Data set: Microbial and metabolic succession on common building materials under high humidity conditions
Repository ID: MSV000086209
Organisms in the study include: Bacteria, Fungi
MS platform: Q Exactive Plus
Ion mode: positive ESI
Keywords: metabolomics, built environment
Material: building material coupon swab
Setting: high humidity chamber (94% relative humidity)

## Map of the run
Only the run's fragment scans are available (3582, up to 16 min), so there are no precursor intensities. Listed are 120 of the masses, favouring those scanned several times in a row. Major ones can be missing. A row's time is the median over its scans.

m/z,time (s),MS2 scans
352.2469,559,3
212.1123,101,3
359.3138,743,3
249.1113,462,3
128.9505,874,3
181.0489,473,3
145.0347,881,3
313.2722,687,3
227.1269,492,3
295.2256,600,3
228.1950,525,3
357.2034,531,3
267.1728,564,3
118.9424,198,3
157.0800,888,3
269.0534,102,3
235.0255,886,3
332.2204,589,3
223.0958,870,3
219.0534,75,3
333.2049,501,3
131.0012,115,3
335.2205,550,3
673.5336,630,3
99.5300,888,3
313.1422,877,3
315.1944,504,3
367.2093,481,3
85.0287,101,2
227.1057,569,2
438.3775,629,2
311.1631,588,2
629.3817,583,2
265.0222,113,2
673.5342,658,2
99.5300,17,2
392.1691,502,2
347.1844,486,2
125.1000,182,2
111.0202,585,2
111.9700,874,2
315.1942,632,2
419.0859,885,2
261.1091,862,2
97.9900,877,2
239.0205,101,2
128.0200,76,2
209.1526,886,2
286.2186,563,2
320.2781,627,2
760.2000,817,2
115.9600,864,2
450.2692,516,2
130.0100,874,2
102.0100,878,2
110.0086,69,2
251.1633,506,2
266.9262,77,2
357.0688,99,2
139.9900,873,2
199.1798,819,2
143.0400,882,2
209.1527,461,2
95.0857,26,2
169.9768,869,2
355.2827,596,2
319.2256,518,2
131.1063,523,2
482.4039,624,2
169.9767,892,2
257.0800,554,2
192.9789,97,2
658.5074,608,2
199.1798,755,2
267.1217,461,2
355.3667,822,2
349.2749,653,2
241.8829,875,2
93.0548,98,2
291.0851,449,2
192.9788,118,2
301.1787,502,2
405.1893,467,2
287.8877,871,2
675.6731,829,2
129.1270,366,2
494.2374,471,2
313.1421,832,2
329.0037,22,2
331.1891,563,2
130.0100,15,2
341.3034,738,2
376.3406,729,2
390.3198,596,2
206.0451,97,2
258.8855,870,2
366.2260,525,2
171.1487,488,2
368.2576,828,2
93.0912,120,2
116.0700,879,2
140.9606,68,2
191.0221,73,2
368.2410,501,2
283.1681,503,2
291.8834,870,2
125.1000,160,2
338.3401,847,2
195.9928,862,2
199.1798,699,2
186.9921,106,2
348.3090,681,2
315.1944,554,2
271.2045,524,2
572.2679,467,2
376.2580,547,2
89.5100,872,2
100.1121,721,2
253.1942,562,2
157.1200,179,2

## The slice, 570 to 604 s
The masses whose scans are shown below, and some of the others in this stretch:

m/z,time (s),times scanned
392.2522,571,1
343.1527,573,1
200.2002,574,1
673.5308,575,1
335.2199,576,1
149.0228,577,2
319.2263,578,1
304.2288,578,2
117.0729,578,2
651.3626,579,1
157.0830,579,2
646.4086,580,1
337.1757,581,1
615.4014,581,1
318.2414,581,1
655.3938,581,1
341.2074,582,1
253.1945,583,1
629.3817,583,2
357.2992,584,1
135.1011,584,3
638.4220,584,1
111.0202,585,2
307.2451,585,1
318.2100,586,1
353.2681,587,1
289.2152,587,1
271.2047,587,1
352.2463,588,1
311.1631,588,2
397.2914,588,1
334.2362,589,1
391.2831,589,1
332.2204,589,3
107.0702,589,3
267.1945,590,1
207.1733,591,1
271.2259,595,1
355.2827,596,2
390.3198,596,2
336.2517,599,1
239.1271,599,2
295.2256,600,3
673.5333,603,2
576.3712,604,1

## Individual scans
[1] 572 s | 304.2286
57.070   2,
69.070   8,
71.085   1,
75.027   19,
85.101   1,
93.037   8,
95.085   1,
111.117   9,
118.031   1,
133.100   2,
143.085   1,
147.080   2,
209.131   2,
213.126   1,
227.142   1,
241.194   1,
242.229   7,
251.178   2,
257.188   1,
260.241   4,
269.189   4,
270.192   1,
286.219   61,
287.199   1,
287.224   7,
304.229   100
Formula candidates: C16H34NO2S+ 0.31. Neutral losses: H2O to 286.219. Small ions: 111.117 C8H15+, 69.070 C5H9+.

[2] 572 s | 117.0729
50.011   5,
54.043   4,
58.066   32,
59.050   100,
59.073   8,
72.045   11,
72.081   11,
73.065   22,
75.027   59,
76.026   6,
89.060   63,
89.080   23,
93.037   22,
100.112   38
Neutral losses: C3H6 to 75.027.

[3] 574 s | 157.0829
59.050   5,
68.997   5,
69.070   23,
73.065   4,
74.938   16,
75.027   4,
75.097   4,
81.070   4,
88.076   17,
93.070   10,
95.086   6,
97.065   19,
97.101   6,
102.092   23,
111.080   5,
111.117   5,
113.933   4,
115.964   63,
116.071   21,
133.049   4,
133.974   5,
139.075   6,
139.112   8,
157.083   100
Ion formula probably C6H14NaO3+. Another ion of the same compound would help confirm this.

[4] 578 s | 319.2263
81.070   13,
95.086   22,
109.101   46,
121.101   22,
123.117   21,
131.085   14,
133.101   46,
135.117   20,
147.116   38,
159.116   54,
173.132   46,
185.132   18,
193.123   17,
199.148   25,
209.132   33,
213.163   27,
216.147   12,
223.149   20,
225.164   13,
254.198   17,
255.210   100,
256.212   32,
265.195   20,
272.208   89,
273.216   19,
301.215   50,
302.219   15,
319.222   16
C20H31O3+; most likely C20H30O3 as [M+H]+. No structure assigned. Estimated probability 0.89.
Annotated peaks: 301.215: C20H29O2+; 265.195: C20H25+; 255.210: C19H27+; 225.164: C17H21+; 223.149: C17H19+; 213.163: C16H21+; 199.148: C15H19+; 193.123: C12H17O2+; 185.132: C14H17+; 173.132: C13H17+; 159.116: C12H15+; 147.116: C11H15+; 135.117: C10H15+; 133.101: C10H13+; 131.085: C10H11+; 123.117: C9H15+; 121.101: C9H13+; 109.101: C8H13+; 95.086: C7H11+; 81.070: C6H9+

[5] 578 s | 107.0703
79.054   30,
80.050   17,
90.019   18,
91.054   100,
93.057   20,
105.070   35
Composition C4H11O3+; not identified further. This scan alone may not settle the call. Some main peaks are unassigned, so the spectrum may be mixed.

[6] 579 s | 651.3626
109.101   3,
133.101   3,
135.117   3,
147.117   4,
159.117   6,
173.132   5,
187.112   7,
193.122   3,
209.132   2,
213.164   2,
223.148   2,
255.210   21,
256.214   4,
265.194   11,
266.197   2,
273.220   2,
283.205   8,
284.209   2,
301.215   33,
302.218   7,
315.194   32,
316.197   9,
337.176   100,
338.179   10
Ion formula probably C40H52NaO6+. Estimated probability 0.64.
Annotated peaks: 337.176: C20H26NaO3+; 283.205: C20H27O+; 265.194: C20H25+; 255.210: C19H27+; 187.112: C13H15O+; 173.132: C13H17+; 159.117: C12H15+

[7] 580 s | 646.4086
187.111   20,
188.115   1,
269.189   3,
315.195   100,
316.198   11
Tentatively CC(C)c1ccc2c(c1)C(=O)CC1C(C)(C(=O)O)CCCC21C or a related isomer (C20H26O3, [2M+NH4]+). Another ion of the same compound would help confirm this. Estimated probability 0.67.
Annotated peaks: 315.195: C20H27O3+; 187.111: C13H15O+

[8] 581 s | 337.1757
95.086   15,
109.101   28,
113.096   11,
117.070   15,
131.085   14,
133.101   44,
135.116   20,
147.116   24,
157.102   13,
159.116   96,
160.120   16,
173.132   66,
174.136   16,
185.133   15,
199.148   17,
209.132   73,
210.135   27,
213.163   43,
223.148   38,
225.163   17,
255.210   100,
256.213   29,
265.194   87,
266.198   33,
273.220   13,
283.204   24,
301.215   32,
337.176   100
Composition C20H26NaO3+; not identified further. Another ion of the same compound would help confirm this. Estimated probability 0.90.
Annotated peaks: 337.176: C20H26NaO3+ precursor; 225.163: C17H21+; 223.148: C17H19+; 213.163: C16H21+; 209.132: C16H17+; 199.148: C15H19+; 185.133: C14H17+; 173.132: C13H17+; 159.116: C12H15+; 157.102: C12H13+; 147.116: C11H15+; 135.116: C10H15+; 133.101: C10H13+; 131.085: C10H11+; 117.070: C9H9+; 113.096: C7H13O+; 109.101: C8H13+; 95.086: C7H11+

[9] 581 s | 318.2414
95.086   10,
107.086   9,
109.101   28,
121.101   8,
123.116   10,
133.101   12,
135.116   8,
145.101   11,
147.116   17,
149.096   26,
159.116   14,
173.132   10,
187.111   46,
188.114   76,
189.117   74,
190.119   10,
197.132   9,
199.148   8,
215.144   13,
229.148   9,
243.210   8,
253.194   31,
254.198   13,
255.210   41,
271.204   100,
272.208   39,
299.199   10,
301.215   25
C20H32NO2+; most likely C20H28O2 as [M+NH4]+. No structure assigned. Estimated probability 0.75.
Annotated peaks: 301.215: C20H29O2+; 271.204: C19H27O+; 255.210: C19H27+; 253.194: C19H25+; 243.210: C18H27+; 215.144: C15H19O+; 199.148: C15H19+; 187.111: C13H15O+; 173.132: C13H17+; 159.116: C12H15+; 149.096: C10H13O+; 147.116: C11H15+; 145.101: C11H13+; 135.116: C10H15+; 133.101: C10H13+; 123.116: C9H15+; 121.101: C9H13+; 109.101: C8H13+; 107.086: C8H11+; 95.086: C7H11+
Candidates for C20H28O2 [M+NH4]+, with the chance of each: dehydroabietic acid, CC(C)c1ccc2c(c1)CCC1C(C)(C(=O)O)CCCC21C (22%); not listed (78%)

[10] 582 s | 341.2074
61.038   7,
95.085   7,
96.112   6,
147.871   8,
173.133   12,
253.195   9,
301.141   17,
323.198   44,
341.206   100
Appears at about the same time as scan 4, and the two masses fit one molecule, C20H30O3, as [M+H]+ there and [M+Na]+ here. So this ion is probably C20H30NaO3+.
Annotated peaks: 341.206: C20H30NaO3+ precursor; 323.198: C20H28NaO2+; 253.195: C19H25+; 173.133: C13H17+; 95.085: C7H11+

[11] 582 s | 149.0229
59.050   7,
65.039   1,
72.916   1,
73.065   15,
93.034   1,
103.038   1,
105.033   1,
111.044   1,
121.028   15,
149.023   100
Composition C8H5O3+; not identified further. May be an in-source fragment.

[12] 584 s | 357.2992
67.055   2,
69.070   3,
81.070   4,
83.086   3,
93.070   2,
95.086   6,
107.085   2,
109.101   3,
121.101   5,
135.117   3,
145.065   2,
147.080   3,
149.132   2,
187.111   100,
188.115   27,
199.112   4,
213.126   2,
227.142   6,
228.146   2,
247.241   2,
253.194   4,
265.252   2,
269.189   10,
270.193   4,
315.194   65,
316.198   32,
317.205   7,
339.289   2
Ion formula probably C21H41O4+. Some main peaks are unassigned, so the spectrum may be mixed.

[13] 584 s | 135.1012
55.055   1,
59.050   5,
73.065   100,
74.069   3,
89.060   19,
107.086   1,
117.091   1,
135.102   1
[M+H]+ of C6H14O3, probably 2-(2-Ethoxyethoxy)ethanol, CCOCCOCCO. Estimated probability 0.80. Class: Organooxygen compounds.
Annotated peaks: 135.102: C6H15O3+ precursor; 89.060: C4H9O2+; 73.065: C4H9O+; 59.050: C3H7O+
Candidates for C6H14O3 [M+H]+, with the chance of each: 2-(2-Ethoxyethoxy)ethanol, CCOCCOCCO (80%); not listed (20%)

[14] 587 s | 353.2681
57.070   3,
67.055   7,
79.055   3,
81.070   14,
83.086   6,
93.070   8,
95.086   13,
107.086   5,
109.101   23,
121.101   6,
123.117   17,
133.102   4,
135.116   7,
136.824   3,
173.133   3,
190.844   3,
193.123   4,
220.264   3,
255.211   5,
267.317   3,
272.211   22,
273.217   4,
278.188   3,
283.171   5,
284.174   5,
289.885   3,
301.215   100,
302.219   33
C21H37O4+; most likely C21H36O4 as [M+H]+. No structure assigned. This scan alone may not settle the call. Estimated probability 0.79.
Annotated peaks: 301.215: C20H29O2+; 272.211: C19H28O+•; 255.211: C19H27+; 193.123: C12H17O2+; 135.116: C10H15+; 123.117: C9H15+; 121.101: C9H13+; 109.101: C8H13+; 107.086: C8H11+; 95.086: C7H11+; 93.070: C7H9+; 83.086: C6H11+; 81.070: C6H9+; 67.055: C5H7+

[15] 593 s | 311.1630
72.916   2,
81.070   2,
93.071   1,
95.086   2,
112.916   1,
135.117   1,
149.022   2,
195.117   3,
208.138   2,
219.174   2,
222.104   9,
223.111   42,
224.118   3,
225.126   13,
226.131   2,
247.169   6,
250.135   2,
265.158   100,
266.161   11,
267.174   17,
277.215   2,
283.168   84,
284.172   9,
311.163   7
Composition C20H23O3+; not identified further. Estimated probability 0.97.
Annotated peaks: 311.163: C20H23O3+ precursor; 283.168: C19H23O2+; 267.174: C19H23O+; 265.158: C19H21O+; 225.126: C16H17O+; 223.111: C16H15O+

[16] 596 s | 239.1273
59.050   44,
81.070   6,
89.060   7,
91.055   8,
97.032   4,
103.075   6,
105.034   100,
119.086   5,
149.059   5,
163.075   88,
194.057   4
C13H19O4+; most likely C13H18O4 as [M+H]+. No structure assigned. Estimated probability 0.99.
Annotated peaks: 163.075: C10H11O2+; 149.059: C9H9O2+; 119.086: C9H11+; 105.034: C7H5O+; 103.075: C5H11O2+; 91.055: C7H7+; 89.060: C4H9O2+; 81.070: C6H9+; 59.050: C3H7O+
Candidates for C13H18O4 [M+H]+, with the chance of each: 2-[2-(2-methoxyethoxy)ethoxy]-1-phenylethanone, COCCOCCOCC(=O)c1ccccc1 (14%); 1-(2-hydroxypropoxy)propan-2-yl benzoate, CC(O)COCC(C)OC(=O)c1ccccc1 (9%); not listed (77%)

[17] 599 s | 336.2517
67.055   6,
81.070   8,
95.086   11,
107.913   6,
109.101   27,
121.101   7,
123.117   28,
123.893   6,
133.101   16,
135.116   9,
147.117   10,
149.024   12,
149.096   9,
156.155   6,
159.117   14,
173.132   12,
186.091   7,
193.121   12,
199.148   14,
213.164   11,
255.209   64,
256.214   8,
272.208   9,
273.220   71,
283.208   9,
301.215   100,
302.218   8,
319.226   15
Composition C20H34NO3+; not identified further. Estimated probability 1.00.
Annotated peaks: 319.226: C20H31O3+; 301.215: C20H29O2+; 273.220: C19H29O+; 255.209: C19H27+; 193.121: C12H17O2+; 173.132: C13H17+; 159.117: C12H15+; 149.096: C10H13O+; 149.024: C8H5O3+; 147.117: C11H15+; 135.116: C10H15+; 133.101: C10H13+; 123.117: C9H15+; 121.101: C9H13+; 109.101: C8H13+; 95.086: C7H11+; 81.070: C6H9+; 67.055: C5H7+

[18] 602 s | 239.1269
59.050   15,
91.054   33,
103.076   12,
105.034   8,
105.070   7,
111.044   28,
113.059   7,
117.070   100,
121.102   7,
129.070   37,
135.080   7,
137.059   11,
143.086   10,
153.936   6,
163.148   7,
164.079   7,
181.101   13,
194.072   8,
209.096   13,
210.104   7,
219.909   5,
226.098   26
C13H19O4+; most likely C13H18O4 as [M+H]+. No structure assigned. Estimated probability 0.92.
Annotated peaks: 143.086: C11H11+; 137.059: C8H9O2+; 135.080: C9H11O+; 129.070: C10H9+; 121.102: C9H13+; 117.070: C9H9+; 113.059: C6H9O2+; 111.044: C6H7O2+; 105.070: C8H9+; 105.034: C7H5O+; 103.076: C5H11O2+; 91.054: C7H7+; 59.050: C3H7O+

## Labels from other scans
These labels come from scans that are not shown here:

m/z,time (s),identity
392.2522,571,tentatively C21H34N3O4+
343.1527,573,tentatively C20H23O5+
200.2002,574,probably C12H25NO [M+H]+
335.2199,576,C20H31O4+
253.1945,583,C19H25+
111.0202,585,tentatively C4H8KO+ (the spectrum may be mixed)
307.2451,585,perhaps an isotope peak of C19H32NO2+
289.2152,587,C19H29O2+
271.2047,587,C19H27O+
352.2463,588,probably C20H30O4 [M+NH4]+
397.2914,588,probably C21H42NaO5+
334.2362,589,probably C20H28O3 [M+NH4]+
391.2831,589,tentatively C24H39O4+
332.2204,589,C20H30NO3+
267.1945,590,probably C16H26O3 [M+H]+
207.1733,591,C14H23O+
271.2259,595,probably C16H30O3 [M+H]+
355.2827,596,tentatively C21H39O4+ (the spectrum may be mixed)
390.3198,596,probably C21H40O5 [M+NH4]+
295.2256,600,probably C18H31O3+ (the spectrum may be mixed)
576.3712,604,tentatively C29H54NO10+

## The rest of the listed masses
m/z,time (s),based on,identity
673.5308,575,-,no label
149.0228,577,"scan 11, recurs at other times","probably C8H5O3+ (perhaps background, or a peak's tail)"
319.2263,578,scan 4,probably C20H30O3 [M+H]+
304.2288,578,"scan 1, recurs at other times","no label (perhaps background, or a peak's tail)"
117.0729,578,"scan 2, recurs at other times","no label (perhaps background, or a peak's tail)"
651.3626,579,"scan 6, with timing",probably [2M+Na]+ of the molecule that gives 646.4086 (tentatively CC(C)c1ccc2c(c1)C(=O)CC1C(C)(C(=O)O)CCCC21C or an isomer)
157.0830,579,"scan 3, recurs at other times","tentatively C6H14NaO3+ (perhaps background, or a peak's tail)"
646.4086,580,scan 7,"tentatively CC(C)c1ccc2c(c1)C(=O)CC1C(C)(C(=O)O)CCCC21C or an isomer, C20H26O3 [2M+NH4]+"
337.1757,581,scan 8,probably C20H26NaO3+
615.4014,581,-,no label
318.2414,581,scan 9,probably C20H28O2 [M+NH4]+
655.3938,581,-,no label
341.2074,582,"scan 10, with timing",probably [M+Na]+ of the molecule that gives 319.2263 (C20H30O3)
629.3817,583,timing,probably [2M+H]+ of the molecule that gives 646.4086 (tentatively CC(C)c1ccc2c(c1)C(=O)CC1C(C)(C(=O)O)CCCC21C or an isomer)
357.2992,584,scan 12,tentatively C21H41O4+ (the spectrum may be mixed)
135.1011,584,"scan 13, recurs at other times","likely 2-(2-Ethoxyethoxy)ethanol, C6H14O3 [M+H]+, usually a lab contaminant (perhaps background, or a peak's tail)"
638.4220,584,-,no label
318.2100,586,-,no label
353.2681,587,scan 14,probably C21H36O4 [M+H]+
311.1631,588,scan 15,C20H23O3+
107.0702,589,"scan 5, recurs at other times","probably C4H11O3+ (the spectrum may be mixed) (perhaps background, or a peak's tail)"
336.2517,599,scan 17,C20H34NO3+
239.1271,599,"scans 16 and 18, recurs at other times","probably C13H18O4 [M+H]+ (perhaps background, or a peak's tail)"
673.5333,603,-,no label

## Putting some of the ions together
- At 578 s, 2 masses probably come from one molecule, C20H30O3: 319.2263 [M+H]+ and 341.2074 [M+Na]+.
- At 580 s, 3 masses probably come from one molecule, tentatively CC(C)c1ccc2c(c1)C(=O)CC1C(C)(C(=O)O)CCCC21C or an isomer (C20H26O3): 646.4086 [2M+NH4]+, 629.3817 [2M+H]+ and 651.3626 [2M+Na]+.